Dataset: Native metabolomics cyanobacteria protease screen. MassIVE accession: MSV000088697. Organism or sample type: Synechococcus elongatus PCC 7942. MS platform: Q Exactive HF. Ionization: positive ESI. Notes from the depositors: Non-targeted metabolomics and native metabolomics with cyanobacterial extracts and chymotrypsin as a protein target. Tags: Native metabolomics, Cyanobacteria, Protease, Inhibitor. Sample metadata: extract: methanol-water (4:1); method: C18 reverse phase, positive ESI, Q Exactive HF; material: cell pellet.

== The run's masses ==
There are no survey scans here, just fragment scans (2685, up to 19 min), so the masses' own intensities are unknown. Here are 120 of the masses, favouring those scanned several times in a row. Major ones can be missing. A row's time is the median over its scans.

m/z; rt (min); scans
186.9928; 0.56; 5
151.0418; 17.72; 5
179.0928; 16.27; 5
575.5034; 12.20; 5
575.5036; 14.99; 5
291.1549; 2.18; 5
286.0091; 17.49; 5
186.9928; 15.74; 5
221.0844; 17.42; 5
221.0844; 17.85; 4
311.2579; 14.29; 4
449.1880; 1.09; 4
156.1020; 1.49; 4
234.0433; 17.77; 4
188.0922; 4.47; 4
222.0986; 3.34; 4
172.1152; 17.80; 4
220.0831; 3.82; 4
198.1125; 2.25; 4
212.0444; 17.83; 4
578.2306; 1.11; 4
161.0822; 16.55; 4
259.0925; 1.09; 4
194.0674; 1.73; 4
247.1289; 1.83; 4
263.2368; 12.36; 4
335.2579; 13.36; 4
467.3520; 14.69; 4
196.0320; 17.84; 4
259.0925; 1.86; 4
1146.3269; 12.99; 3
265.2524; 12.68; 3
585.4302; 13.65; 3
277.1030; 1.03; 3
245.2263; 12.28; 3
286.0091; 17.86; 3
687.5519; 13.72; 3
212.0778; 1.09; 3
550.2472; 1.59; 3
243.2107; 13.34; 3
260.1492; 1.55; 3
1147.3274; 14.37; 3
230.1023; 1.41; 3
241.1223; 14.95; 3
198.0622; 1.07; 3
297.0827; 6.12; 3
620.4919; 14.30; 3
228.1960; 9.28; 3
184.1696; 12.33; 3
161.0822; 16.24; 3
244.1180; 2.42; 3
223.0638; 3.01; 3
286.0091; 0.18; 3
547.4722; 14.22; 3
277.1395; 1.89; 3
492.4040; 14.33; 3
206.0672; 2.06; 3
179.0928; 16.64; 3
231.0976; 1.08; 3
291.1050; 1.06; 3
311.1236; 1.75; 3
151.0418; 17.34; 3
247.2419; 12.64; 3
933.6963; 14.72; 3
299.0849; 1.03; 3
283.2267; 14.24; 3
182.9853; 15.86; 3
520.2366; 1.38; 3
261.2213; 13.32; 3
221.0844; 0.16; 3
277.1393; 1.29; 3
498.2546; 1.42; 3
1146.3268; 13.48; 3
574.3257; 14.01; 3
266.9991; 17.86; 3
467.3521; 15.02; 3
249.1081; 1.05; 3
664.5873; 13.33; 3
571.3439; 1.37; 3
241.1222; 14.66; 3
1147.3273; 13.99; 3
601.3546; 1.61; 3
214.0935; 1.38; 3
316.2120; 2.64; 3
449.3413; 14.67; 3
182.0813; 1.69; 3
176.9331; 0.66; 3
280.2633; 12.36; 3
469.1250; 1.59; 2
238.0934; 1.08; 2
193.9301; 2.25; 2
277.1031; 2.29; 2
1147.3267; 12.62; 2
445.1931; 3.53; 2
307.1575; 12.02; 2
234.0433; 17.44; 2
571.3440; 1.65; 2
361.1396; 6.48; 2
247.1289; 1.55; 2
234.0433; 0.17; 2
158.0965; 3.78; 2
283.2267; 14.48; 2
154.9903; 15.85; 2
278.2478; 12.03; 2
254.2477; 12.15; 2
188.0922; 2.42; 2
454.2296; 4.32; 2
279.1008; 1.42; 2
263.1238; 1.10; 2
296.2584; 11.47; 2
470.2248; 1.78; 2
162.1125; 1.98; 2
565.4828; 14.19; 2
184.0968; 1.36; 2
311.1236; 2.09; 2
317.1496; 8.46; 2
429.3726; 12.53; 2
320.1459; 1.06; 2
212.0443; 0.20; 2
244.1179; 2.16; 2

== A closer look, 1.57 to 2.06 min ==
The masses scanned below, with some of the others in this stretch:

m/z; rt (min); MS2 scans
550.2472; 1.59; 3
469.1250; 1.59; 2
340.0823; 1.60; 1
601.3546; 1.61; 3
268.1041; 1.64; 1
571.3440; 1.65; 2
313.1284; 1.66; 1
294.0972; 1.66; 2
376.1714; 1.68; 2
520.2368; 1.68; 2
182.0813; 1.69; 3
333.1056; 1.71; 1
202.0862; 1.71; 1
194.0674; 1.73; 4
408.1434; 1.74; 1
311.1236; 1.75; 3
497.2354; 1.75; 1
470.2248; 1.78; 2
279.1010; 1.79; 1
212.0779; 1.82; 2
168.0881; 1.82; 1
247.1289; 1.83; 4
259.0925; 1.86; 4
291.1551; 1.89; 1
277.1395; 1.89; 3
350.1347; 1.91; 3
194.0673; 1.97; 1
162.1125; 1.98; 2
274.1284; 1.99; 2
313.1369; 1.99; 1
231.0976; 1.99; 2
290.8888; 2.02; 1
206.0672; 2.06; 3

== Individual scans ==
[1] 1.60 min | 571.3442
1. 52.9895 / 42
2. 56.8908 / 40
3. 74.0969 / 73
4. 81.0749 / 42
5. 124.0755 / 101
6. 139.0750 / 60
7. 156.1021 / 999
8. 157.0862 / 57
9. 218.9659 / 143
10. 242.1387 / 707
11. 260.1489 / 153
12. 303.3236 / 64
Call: Small ions: 157.0862 C8H13O3+, 156.1021 C8H14NO2+, 124.0755 C7H10NO+, 74.0969 C4H12N+.

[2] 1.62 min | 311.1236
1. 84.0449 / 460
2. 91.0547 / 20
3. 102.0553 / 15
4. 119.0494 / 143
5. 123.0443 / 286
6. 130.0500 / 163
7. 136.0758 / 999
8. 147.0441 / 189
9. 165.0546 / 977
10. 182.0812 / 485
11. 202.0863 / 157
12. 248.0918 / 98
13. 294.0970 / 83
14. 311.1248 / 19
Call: Level 2: Glutamyltyrosine | C14H18N2O6 | [M+H]+ | NC(CCC(=O)NC(Cc1ccc(O)cc1)C(=O)O)C(=O)O. Compound class: Organic acids and derivatives > Carboxylic acids and derivatives.
Peak formulas, by exact mass: 84.0449 = C4H6NO+ | 91.0547 = C7H7+ benzyl/tropylium | 119.0494 = C8H7O+ (loss of C6H12N2O5) | 123.0443 = C7H7O2+ (loss of C7H12N2O4) | 130.0500 = C5H8NO3+ from *C(=O)CCC(N)C(=O)O | 136.0758 = C8H10NO+ tyrosine immonium | 147.0441 = C9H7O2+ (loss of C5H12N2O4) | 165.0546 = C9H9O3+ from *C(Cc1ccc(O)cc1)C(=O)O | 182.0812 = C9H12NO3+ from *NC(Cc1ccc(O)cc1)C(=O)O | 202.0863 = C12H12NO2+ (loss of C2H7NO4) | 248.0918 = C13H14NO4+ (loss of CH5NO2) | 294.0970 = C14H16NO6+ (loss of NH3) | 311.1248 = C14H19N2O6+ precursor

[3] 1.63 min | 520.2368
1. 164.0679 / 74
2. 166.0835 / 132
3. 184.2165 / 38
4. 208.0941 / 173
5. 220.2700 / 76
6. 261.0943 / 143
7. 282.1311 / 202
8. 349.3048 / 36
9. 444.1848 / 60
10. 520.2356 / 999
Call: Ranked ion formulas (unconfirmed): C27H38NO7S+, score 0.58. Under C27H38NO7S+: fragments: 444.1848 C24H30NO5S+, 282.1311 C18H20NS+, 261.0943 C15H17O2S+.

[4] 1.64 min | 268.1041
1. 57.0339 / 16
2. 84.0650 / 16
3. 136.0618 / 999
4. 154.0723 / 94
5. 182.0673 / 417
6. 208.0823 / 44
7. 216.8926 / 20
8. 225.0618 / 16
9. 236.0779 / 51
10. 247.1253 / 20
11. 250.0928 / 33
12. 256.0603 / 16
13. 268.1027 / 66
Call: [M+H]+ of C10H13N5O4, probably Adenosine, Nc1ncnc2c1ncn2C1OC(CO)C(O)C1O. Confidence 0.82. Class: Purine nucleosides.
Candidates for C10H13N5O4 [M+H]+, with the chance of each: Adenosine, Nc1ncnc2c1ncn2C1OC(CO)C(O)C1O: 82% | none of these: 18%
Peak formulas, by exact mass: 136.0618 = C5H6N5+ protonated adenine | 154.0723 = C5H8N5O+ (loss of C5H6O3) | 182.0673 = C6H8N5O2+ (loss of C4H6O2) | 236.0779 = C9H10N5O3+ (loss of CH4O) | 268.1027 = C10H14N5O4+ precursor

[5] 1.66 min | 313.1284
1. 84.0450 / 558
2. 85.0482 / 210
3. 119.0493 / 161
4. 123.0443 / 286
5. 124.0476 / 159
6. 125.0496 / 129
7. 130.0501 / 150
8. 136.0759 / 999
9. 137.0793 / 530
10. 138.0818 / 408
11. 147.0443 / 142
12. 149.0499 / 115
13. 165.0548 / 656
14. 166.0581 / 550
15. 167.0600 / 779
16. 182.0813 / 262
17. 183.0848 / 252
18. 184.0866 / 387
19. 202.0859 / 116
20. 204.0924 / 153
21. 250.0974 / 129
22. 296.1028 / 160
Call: Losses from the precursor: NH3 to 296.1028, C5H7NO3 to 184.0866. Small ions: 136.0759 C8H10NO+, 130.0501 C5H8NO3+, 123.0443 C7H7O2+, 84.0450 C4H6NO+.

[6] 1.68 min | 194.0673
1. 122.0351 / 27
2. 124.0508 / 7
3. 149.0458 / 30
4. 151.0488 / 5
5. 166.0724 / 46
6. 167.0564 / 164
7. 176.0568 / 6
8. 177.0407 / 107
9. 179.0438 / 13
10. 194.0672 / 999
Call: C7H8N5O2+; most likely C7H7N5O2 as [M+H]+. No structure assigned. Confidence 1.00. Class: Pteridines and derivatives.
Candidates for C7H7N5O2 [M+H]+, with the chance of each: 6-(hydroxymethyl)-2-imino-1H-pteridin-4-ol, N=c1nc(O)c2nc(CO)cnc2[nH]1: 43% | 2-amino-3-methyl-5H-pteridine-4,6-dione, Cn1c(N)nc2ncc(=O)[nH]c2c1=O: 8% | 2-amino-7-methyl-3,5-dihydropteridine-4,6-dione, Cc1nc2[nH]c(=N)nc(O)c2[nH]c1=O: 5% | 2-amino-3-methyl-8H-pteridine-4,7-dione, Cn1c(N)nc2[nH]c(=O)cnc2c1=O: 3% | none of these: 41%
Peak formulas, by exact mass: 122.0351 = C5H4N3O+ (loss of C2H4N2O) | 124.0508 = C5H6N3O+ (loss of C2H2N2O) | 149.0458 = C6H5N4O+ (loss of CH3NO) | 166.0724 = C6H8N5O+ (loss of CO) | 167.0564 = C6H7N4O2+ (loss of HCN) | 177.0407 = C7H5N4O2+ (loss of NH3) | 194.0672 = C7H8N5O2+ precursor

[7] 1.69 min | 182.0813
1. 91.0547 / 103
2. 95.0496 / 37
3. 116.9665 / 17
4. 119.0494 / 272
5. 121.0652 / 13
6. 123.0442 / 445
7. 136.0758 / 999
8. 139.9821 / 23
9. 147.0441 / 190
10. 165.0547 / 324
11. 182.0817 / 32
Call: Neutral formula C9H11NO3 ([M+H]+); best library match Tyrosine, SMILES C(N)(Cc1ccc(O)cc1)C(=O)O. No standard was run, so an isomer is possible. (Carboxylic acids and derivatives).
Peak formulas, by exact mass: 91.0547 = C7H7+ (loss of C2H5NO3) | 95.0496 = C6H7O+ (loss of C3H5NO2) | 119.0494 = C8H7O+ (loss of CH5NO2) | 123.0442 = C7H7O2+ (loss of C2H5NO) | 136.0758 = C8H10NO+ (loss of CH2O2) | 147.0441 = C9H7O2+ (loss of H2O + NH3) | 165.0547 = C9H9O3+ (loss of NH3) | 182.0817 = C9H12NO3+ precursor

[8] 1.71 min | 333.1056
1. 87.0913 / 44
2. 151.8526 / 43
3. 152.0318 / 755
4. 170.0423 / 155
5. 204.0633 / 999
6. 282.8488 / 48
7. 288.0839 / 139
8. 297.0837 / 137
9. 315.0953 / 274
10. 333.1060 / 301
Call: Comes out with scan 2, and the two masses fit one molecule, C14H18N2O6, as [M+H]+ there and [M+Na]+ here. Tentatively Glutamyltyrosine, NC(CCC(=O)NC(Cc1ccc(O)cc1)C(=O)O)C(=O)O or a related isomer (C14H18N2O6, [M+Na]+). Confidence 0.66. Class: Carboxylic acids and derivatives.
Candidates for C14H18N2O6 [M+Na]+, with the chance of each: Glutamyltyrosine, NC(CCC(=O)NC(Cc1ccc(O)cc1)C(=O)O)C(=O)O: 13% | NC(CCC(=O)OC(=O)C(N)Cc1ccc(O)cc1)C(=O)O: 6% | none of these: 81%
Peak formulas, by exact mass: 87.0913 = C4H11N2+ | 152.0318 = C5H7NNaO3+ (loss of C9H11NO3) | 170.0423 = C5H9NNaO4+ (loss of C9H9NO2) | 204.0633 = C9H11NNaO3+ (loss of C5H7NO3) | 288.0839 = C13H15NNaO5+ (loss of CH3NO) | 315.0953 = C14H16N2NaO5+ (loss of H2O) | 333.1060 = C14H18N2NaO6+ precursor

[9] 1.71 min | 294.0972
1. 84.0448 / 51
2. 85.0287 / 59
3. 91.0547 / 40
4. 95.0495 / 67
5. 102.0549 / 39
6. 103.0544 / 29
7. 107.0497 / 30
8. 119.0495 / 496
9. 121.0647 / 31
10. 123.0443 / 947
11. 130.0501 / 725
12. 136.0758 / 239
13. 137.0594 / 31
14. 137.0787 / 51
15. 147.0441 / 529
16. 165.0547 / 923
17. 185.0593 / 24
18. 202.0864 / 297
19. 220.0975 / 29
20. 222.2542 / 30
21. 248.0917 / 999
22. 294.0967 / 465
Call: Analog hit: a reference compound | O=C(O)C1CCCN1C(Cc1ccc(O)cc1)C(=O)O | [M+H]+ | delta +13.9793 | +O -H2. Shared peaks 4, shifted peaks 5. Ion C14H16NO6+, neutral C14H15NO6. Reads as CH2 oxidized to a carbonyl. The formula is firmer than the structure.
Peak formulas, by exact mass: 84.0448 = C4H6NO+ | 119.0495 = C8H7O+ (loss of C6H9NO5) | 123.0443 = C7H7O2+ (loss of C7H9NO4) | 130.0501 = C5H8NO3+ (loss of C9H8O3) | 147.0441 = C9H7O2+ (loss of C5H9NO4) | 165.0547 = C9H9O3+ (loss of C5H7NO3) | 202.0864 = C12H12NO2+ (loss of C2H4O4) | 220.0975 = C12H14NO3+ (loss of C2H2O3) | 248.0917 = C13H14NO4+ (loss of CH2O2) | 294.0967 = C14H16NO6+ precursor

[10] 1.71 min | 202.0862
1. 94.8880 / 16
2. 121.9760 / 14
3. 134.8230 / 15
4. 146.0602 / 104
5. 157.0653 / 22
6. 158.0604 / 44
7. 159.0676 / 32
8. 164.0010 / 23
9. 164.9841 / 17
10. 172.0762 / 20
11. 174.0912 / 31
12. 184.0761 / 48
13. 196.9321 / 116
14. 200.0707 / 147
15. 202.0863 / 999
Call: Losses from the precursor: H2O to 184.0761, CO to 174.0912, CH2O to 172.0762, CH3NO to 157.0653.

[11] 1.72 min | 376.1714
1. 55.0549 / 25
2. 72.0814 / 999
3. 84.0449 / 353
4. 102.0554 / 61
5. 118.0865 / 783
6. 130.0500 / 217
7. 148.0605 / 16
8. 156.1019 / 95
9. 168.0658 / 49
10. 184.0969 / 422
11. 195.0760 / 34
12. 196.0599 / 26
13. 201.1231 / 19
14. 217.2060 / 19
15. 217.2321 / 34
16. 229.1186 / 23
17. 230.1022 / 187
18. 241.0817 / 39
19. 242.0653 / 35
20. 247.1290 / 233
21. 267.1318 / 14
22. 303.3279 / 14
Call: C15H26N3O8+; most likely C15H25N3O8 as [M+H]+. No structure assigned. Confidence 0.99. Class: Carboxylic acids and derivatives.
Candidates for C15H25N3O8 [M+H]+, with the chance of each: CC(C)C(NC(=O)CCC(NC(=O)CCC(N)C(=O)O)C(=O)O)C(=O)O (in silico): 19% | none of these: 81%
Peak formulas, by exact mass: 72.0814 = C4H10N+ | 84.0449 = C4H6NO+ | 102.0554 = C4H8NO2+ | 118.0865 = C5H12NO2+ | 130.0500 = C5H8NO3+ | 156.1019 = C8H14NO2+ | 168.0658 = C8H10NO3+ | 184.0969 = C9H14NO3+ (loss of C6H12N2O5) | 230.1022 = C10H16NO5+ (loss of C5H10N2O3) | 247.1290 = C10H19N2O5+ (loss of C5H7NO3)

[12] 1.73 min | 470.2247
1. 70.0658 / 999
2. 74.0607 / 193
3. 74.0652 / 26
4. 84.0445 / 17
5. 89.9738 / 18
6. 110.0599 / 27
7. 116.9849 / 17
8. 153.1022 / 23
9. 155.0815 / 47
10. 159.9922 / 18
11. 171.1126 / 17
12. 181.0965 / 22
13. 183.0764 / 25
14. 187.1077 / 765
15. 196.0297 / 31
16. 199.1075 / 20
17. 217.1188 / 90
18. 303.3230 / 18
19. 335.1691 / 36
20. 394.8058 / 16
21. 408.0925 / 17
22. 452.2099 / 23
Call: C20H32N5O8+; most likely C20H31N5O8 as [M+H]+. No structure assigned. Confidence 0.87. Class: Polypeptides.
Candidates for C20H31N5O8 [M+H]+, with the chance of each: CC(NC(=O)C1CCCN1C(=O)C(NC(=O)C(C)NC(=O)C1CCC(=O)N1)C(C)O)C(=O)O (in silico): 16% | none of these: 84%
Peak formulas, by exact mass: 70.0658 = C4H8N+ | 74.0607 = C3H8NO+ | 155.0815 = C7H11N2O2+ | 187.1077 = C8H15N2O3+ | 217.1188 = C9H17N2O4+

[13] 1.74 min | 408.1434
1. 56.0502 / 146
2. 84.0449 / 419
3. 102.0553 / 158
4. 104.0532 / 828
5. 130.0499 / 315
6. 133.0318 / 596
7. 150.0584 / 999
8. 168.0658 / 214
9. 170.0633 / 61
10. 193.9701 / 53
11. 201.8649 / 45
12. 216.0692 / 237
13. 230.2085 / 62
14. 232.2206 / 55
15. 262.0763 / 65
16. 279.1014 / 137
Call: [M+H]+ of C15H25N3O8S; best candidate, uncertain: gamma-Glutamyl-gamma-glutamyl-methionine, CSCCC(NC(=O)CCC(NC(=O)CCC(N)C(=O)O)C(=O)O)C(=O)O. Confidence 0.53. Class: Carboxylic acids and derivatives.
Candidates for C15H25N3O8S [M+H]+, with the chance of each: gamma-Glutamyl-gamma-glutamyl-methionine, CSCCC(NC(=O)CCC(NC(=O)CCC(N)C(=O)O)C(=O)O)C(=O)O: 53% | none of these: 47%
Peak formulas, by exact mass: 56.0502 = C3H6N+ | 84.0449 = C4H6NO+ | 102.0553 = C4H8NO2+ | 104.0532 = C4H10NS+ | 130.0499 = C5H8NO3+ | 133.0318 = C5H9O2S+ | 150.0584 = C5H12NO2S+ | 168.0658 = C8H10NO3+ | 170.0633 = C8H12NOS+ | 216.0692 = C9H14NO3S+ (loss of C6H12N2O5) | 279.1014 = C10H19N2O5S+ (loss of C5H7NO3)

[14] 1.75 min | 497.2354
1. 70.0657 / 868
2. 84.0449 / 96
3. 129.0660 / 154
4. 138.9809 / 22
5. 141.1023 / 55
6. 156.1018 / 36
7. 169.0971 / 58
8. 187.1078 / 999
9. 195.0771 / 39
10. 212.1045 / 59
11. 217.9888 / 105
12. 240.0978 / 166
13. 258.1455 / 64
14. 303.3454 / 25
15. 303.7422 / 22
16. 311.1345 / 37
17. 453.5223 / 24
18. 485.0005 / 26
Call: C21H33N6O8+; most likely C21H32N6O8 as [M+H]+. No structure assigned. Confidence 0.98. Class: Polypeptides.
Candidates for C21H32N6O8 [M+H]+, with the chance of each: CC(NC(=O)C1CCCN1C(=O)C(C)NC(=O)C(CCC(N)=O)NC(=O)C1CCC(=O)N1)C(=O)O (in silico): 22% | none of these: 78%
Peak formulas, by exact mass: 70.0657 = C4H8N+ | 84.0449 = C4H6NO+ | 129.0660 = C5H9N2O2+ | 141.1023 = C7H13N2O+ | 169.0971 = C8H13N2O2+ | 187.1078 = C8H15N2O3+ | 240.0978 = C10H14N3O4+ | 258.1455 = C11H20N3O4+

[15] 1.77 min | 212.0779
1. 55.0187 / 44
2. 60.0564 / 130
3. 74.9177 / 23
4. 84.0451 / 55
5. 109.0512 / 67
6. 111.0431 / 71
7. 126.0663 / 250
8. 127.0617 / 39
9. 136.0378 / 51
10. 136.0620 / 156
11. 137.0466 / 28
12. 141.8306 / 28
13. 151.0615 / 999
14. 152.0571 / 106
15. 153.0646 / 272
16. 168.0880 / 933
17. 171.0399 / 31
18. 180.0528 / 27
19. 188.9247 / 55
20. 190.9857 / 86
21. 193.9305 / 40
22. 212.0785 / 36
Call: C7H10N5O3+; most likely C7H9N5O3 as [M+H]+. No structure assigned. Confidence 0.92.
Peak formulas, by exact mass: 55.0187 = C3H3O+ (loss of C4H7N5O2) | 84.0451 = C4H6NO+ (loss of C3H4N4O2) | 109.0512 = C4H5N4+ (loss of C3H5NO3) | 126.0663 = C5H8N3O+ (loss of C2H2N2O2) | 136.0620 = C5H6N5+ (loss of C2H4O3) | 151.0615 = C6H7N4O+ (loss of CH3NO2) | 152.0571 = C5H6N5O+ (loss of C2H4O2) | 168.0880 = C6H10N5O+ (loss of CO2) | 212.0785 = C7H10N5O3+ precursor

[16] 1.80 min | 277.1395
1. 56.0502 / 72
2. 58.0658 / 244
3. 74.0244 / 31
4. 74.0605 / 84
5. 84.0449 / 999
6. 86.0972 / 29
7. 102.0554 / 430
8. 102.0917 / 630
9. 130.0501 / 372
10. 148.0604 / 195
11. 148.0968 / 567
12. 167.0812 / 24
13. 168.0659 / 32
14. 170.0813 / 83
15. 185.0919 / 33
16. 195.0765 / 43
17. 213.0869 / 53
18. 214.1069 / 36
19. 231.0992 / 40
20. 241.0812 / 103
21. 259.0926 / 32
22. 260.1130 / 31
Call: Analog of Gamma-Glutamylalanine (CC(NC(=O)CCC(N)C(=O)O)C(=O)O); mass difference +58.0419, +C3H6O. 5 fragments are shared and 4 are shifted. Formula C11H20N2O6, [M+H]+. The link is tentative.
Peak formulas, by exact mass: 56.0502 = C3H6N+ | 84.0449 = C4H6NO+ (loss of C7H15NO5) | 102.0554 = C4H8NO2+ (loss of C7H13NO4) | 102.0917 = C5H12NO+ (loss of C6H9NO5) | 130.0501 = C5H8NO3+ (loss of C6H13NO3) | 148.0968 = C6H14NO3+ (loss of C5H7NO3) | 214.1069 = C10H16NO4+ (loss of CH5NO2) | 260.1130 = C11H18NO6+ (loss of NH3)

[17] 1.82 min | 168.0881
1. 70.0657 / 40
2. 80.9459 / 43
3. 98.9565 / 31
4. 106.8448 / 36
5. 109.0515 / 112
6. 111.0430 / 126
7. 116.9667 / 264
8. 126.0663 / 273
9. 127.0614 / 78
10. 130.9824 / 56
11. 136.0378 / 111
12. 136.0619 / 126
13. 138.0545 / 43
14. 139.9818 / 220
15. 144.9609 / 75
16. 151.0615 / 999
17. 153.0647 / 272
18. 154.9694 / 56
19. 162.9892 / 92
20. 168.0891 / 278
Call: C6H10N5O+; most likely C6H9N5O as [M+H]+. No structure assigned. Confidence 0.85.
Candidates for C6H9N5O [M+H]+, with the chance of each: COC1=C2NC=NC2N=C(N)N1 (in silico): 10% | none of these: 90%
Peak formulas, by exact mass: 109.0515 = C4H5N4+ (loss of C2H5NO) | 111.0430 = C4H5N3O+• | 126.0663 = C5H8N3O+ (loss of CH2N2) | 127.0614 = C4H7N4O+ (loss of C2H3N) | 136.0378 = C5H4N4O+• | 136.0619 = C5H6N5+ (loss of CH4O) | 151.0615 = C6H7N4O+ (loss of NH3) | 168.0891 = C6H10N5O+ precursor

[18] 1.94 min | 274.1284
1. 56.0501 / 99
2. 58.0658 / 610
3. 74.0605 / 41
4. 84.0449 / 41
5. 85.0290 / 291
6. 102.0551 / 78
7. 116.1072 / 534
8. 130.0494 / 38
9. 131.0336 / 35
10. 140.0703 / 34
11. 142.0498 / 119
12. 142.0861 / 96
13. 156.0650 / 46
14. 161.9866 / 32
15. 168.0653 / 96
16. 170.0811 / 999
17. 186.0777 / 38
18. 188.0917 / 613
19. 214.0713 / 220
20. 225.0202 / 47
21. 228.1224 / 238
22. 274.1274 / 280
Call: The ion is C12H20NO6+. Confidence 0.96. Class: Carboxylic acids and derivatives.
Peak formulas, by exact mass: 56.0501 = C3H6N+ | 58.0658 = C3H8N+ | 74.0605 = C3H8NO+ | 84.0449 = C4H6NO+ (loss of C8H14O5) | 85.0290 = C4H5O2+ (loss of C8H15NO4) | 102.0551 = C4H8NO2+ (loss of C8H12O4) | 116.1072 = C6H14NO+ (loss of C6H6O5) | 142.0498 = C6H8NO3+ (loss of C6H12O3) | 142.0861 = C7H12NO2+ (loss of C5H8O4) | 156.0650 = C7H10NO3+ (loss of C5H10O3) | 168.0653 = C8H10NO3+ (loss of C4H10O3) | 170.0811 = C8H12NO3+ (loss of C4H8O3) | 188.0917 = C8H14NO4+ (loss of C4H6O2) | 214.0713 = C9H12NO5+ (loss of C3H8O) | 274.1274 = C12H20NO6+ precursor

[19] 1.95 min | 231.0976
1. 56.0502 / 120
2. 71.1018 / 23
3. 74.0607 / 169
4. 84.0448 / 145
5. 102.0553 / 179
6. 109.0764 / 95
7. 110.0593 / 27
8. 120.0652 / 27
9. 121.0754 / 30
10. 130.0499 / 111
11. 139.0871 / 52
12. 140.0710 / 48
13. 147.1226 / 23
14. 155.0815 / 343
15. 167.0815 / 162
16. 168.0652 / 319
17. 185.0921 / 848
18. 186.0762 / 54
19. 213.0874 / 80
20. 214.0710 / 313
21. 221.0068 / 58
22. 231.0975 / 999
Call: The ion is C9H15N2O5+. Confidence 0.99. Class: Carboxylic acids and derivatives.
Peak formulas, by exact mass: 56.0502 = C3H6N+ (loss of C6H9NO5) | 74.0607 = C3H8NO+ (loss of C6H7NO4) | 84.0448 = C4H6NO+ (loss of C5H9NO4) | 102.0553 = C4H8NO2+ (loss of C5H7NO3) | 109.0764 = C6H9N2+ (loss of C3H6O5) | 130.0499 = C5H8NO3+ (loss of C4H7NO2) | 139.0871 = C7H11N2O+ (loss of C2H4O4) | 140.0710 = C7H10NO2+ (loss of C2H5NO3) | 155.0815 = C7H11N2O2+ (loss of C2H4O3) | 167.0815 = C8H11N2O2+ (loss of CH2O2 + H2O) | 168.0652 = C8H10NO3+ (loss of CH5NO2) | 185.0921 = C8H13N2O3+ (loss of CH2O2) | 186.0762 = C8H12NO4+ (loss of CH3NO) | 213.0874 = C9H13N2O4+ (loss of H2O) | 214.0710 = C9H12NO5+ (loss of NH3) | 231.0975 = C9H15N2O5+ precursor

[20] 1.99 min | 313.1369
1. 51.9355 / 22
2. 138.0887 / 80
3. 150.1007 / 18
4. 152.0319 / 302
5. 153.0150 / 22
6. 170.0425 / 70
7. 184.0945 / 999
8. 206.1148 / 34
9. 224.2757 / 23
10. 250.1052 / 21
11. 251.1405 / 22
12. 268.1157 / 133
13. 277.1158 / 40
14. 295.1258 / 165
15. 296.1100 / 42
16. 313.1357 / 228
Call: C12H22N2NaO6+; most likely C12H22N2O6 as [M+Na]+. No structure assigned. Confidence 0.97. Class: Carboxylic acids and derivatives.
Peak formulas, by exact mass: 138.0887 = C6H13NNaO+ (loss of C6H9NO5) | 152.0319 = C5H7NNaO3+ (loss of C7H15NO3) | 170.0425 = C5H9NNaO4+ (loss of C7H13NO2) | 184.0945 = C7H15NNaO3+ (loss of C5H7NO3) | 268.1157 = C11H19NNaO5+ (loss of CH3NO) | 313.1357 = C12H22N2NaO6+ precursor

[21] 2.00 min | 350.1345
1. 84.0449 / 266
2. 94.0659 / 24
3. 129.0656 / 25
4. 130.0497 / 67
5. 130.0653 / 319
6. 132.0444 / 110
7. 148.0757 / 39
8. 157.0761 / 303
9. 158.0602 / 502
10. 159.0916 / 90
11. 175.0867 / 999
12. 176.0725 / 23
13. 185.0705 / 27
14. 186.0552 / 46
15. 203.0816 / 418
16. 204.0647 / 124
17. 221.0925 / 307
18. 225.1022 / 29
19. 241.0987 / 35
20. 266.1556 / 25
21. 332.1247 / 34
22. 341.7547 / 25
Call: C16H20N3O6+; most likely C16H19N3O6 as [M+H]+. No structure assigned. Confidence 0.98. Class: Carboxylic acids and derivatives.
Candidates for C16H19N3O6 [M+H]+, with the chance of each: NC(CCC(=O)NC(CC1C(=O)Nc2ccccc21)C(=O)O)C(=O)O (in silico): 14% | none of these: 86%
Peak formulas, by exact mass: 84.0449 = C4H6NO+ | 130.0497 = C5H8NO3+ | 130.0653 = C9H8N+ | 132.0444 = C8H6NO+ | 157.0761 = C10H9N2+ (loss of C6H11NO6) | 158.0602 = C10H8NO+ (loss of C6H12N2O5) | 159.0916 = C10H11N2+ (loss of C6H9NO6) | 175.0867 = C10H11N2O+ (loss of C6H9NO5) | 186.0552 = C11H8NO2+ (loss of C5H12N2O4) | 203.0816 = C11H11N2O2+ (loss of C5H9NO4) | 221.0925 = C11H13N2O3+ (loss of C5H7NO3)

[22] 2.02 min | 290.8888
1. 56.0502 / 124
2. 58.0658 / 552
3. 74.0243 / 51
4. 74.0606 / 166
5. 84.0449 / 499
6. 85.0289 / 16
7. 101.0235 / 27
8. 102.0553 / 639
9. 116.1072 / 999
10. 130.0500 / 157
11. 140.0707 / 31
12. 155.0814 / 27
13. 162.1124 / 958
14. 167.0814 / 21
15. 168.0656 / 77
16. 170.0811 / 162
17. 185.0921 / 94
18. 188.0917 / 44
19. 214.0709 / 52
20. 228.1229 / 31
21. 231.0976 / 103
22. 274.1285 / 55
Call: Small ions: 84.0449 C4H6NO+, 74.0606 C3H8NO+, 74.0243 C2H4NO2+.

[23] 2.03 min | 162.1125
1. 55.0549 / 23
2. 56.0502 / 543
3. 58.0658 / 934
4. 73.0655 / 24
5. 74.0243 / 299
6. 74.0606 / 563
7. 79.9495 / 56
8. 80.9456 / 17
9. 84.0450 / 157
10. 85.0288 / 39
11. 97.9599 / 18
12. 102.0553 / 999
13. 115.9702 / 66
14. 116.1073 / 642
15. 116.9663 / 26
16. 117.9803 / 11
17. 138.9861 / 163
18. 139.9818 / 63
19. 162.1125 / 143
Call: The ion is C7H16NO3+. Confidence 1.00. Class: Carboxylic acids and derivatives.
Peak formulas, by exact mass: 56.0502 = C3H6N+ (loss of C4H10O3) | 58.0658 = C3H8N+ (loss of C4H8O3) | 74.0243 = C2H4NO2+ (loss of C5H12O) | 74.0606 = C3H8NO+ (loss of C4H8O2) | 84.0450 = C4H6NO+ | 102.0553 = C4H8NO2+ (loss of C3H8O) | 116.1073 = C6H14NO+ (loss of CH2O2) | 162.1125 = C7H16NO3+ precursor

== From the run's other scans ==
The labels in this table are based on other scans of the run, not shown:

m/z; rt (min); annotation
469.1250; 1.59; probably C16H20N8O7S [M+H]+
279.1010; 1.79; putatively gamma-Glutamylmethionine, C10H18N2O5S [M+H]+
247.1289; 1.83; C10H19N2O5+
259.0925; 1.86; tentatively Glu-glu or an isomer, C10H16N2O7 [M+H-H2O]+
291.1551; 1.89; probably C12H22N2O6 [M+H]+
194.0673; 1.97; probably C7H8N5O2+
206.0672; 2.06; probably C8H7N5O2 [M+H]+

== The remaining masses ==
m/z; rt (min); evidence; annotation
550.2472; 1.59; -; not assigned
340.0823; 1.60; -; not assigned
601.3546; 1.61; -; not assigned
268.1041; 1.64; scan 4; likely Adenosine, C10H13N5O4 [M+H]+
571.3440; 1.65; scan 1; not assigned
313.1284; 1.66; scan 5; not assigned
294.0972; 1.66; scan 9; probably C14H15NO6 [M+H]+
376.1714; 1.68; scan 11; probably C15H25N3O8 [M+H]+
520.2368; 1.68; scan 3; not assigned
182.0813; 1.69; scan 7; putatively Tyrosine, C9H11NO3 [M+H]+
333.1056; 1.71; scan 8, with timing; probably [M+Na]+ of the molecule that gives 311.1236 (putatively Glutamyltyrosine)
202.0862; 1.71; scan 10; not assigned
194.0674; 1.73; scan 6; probably C7H7N5O2 [M+H]+
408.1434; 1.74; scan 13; tentatively gamma-Glutamyl-gamma-glutamyl-methionine, C15H25N3O8S [M+H]+
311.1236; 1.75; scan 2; putatively Glutamyltyrosine, C14H18N2O6 [M+H]+
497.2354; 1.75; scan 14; probably C21H32N6O8 [M+H]+
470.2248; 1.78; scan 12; probably C20H31N5O8 [M+H]+
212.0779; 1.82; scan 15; probably C7H9N5O3 [M+H]+
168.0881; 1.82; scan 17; probably C6H9N5O [M+H]+
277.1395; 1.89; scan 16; probably C11H20N2O6 [M+H]+
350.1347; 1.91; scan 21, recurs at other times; probably C16H19N3O6 [M+H]+ (perhaps background, or a peak's tail)
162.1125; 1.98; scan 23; C7H16NO3+
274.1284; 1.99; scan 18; C12H20NO6+
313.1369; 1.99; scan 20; probably C12H22N2O6 [M+Na]+
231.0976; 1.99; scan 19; C9H15N2O5+
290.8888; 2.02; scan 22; not assigned

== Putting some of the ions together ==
- At 1.75 min, 2 masses probably come from one molecule, putatively Glutamyltyrosine (C14H18N2O6): 311.1236 [M+H]+ and 333.1056 [M+Na]+.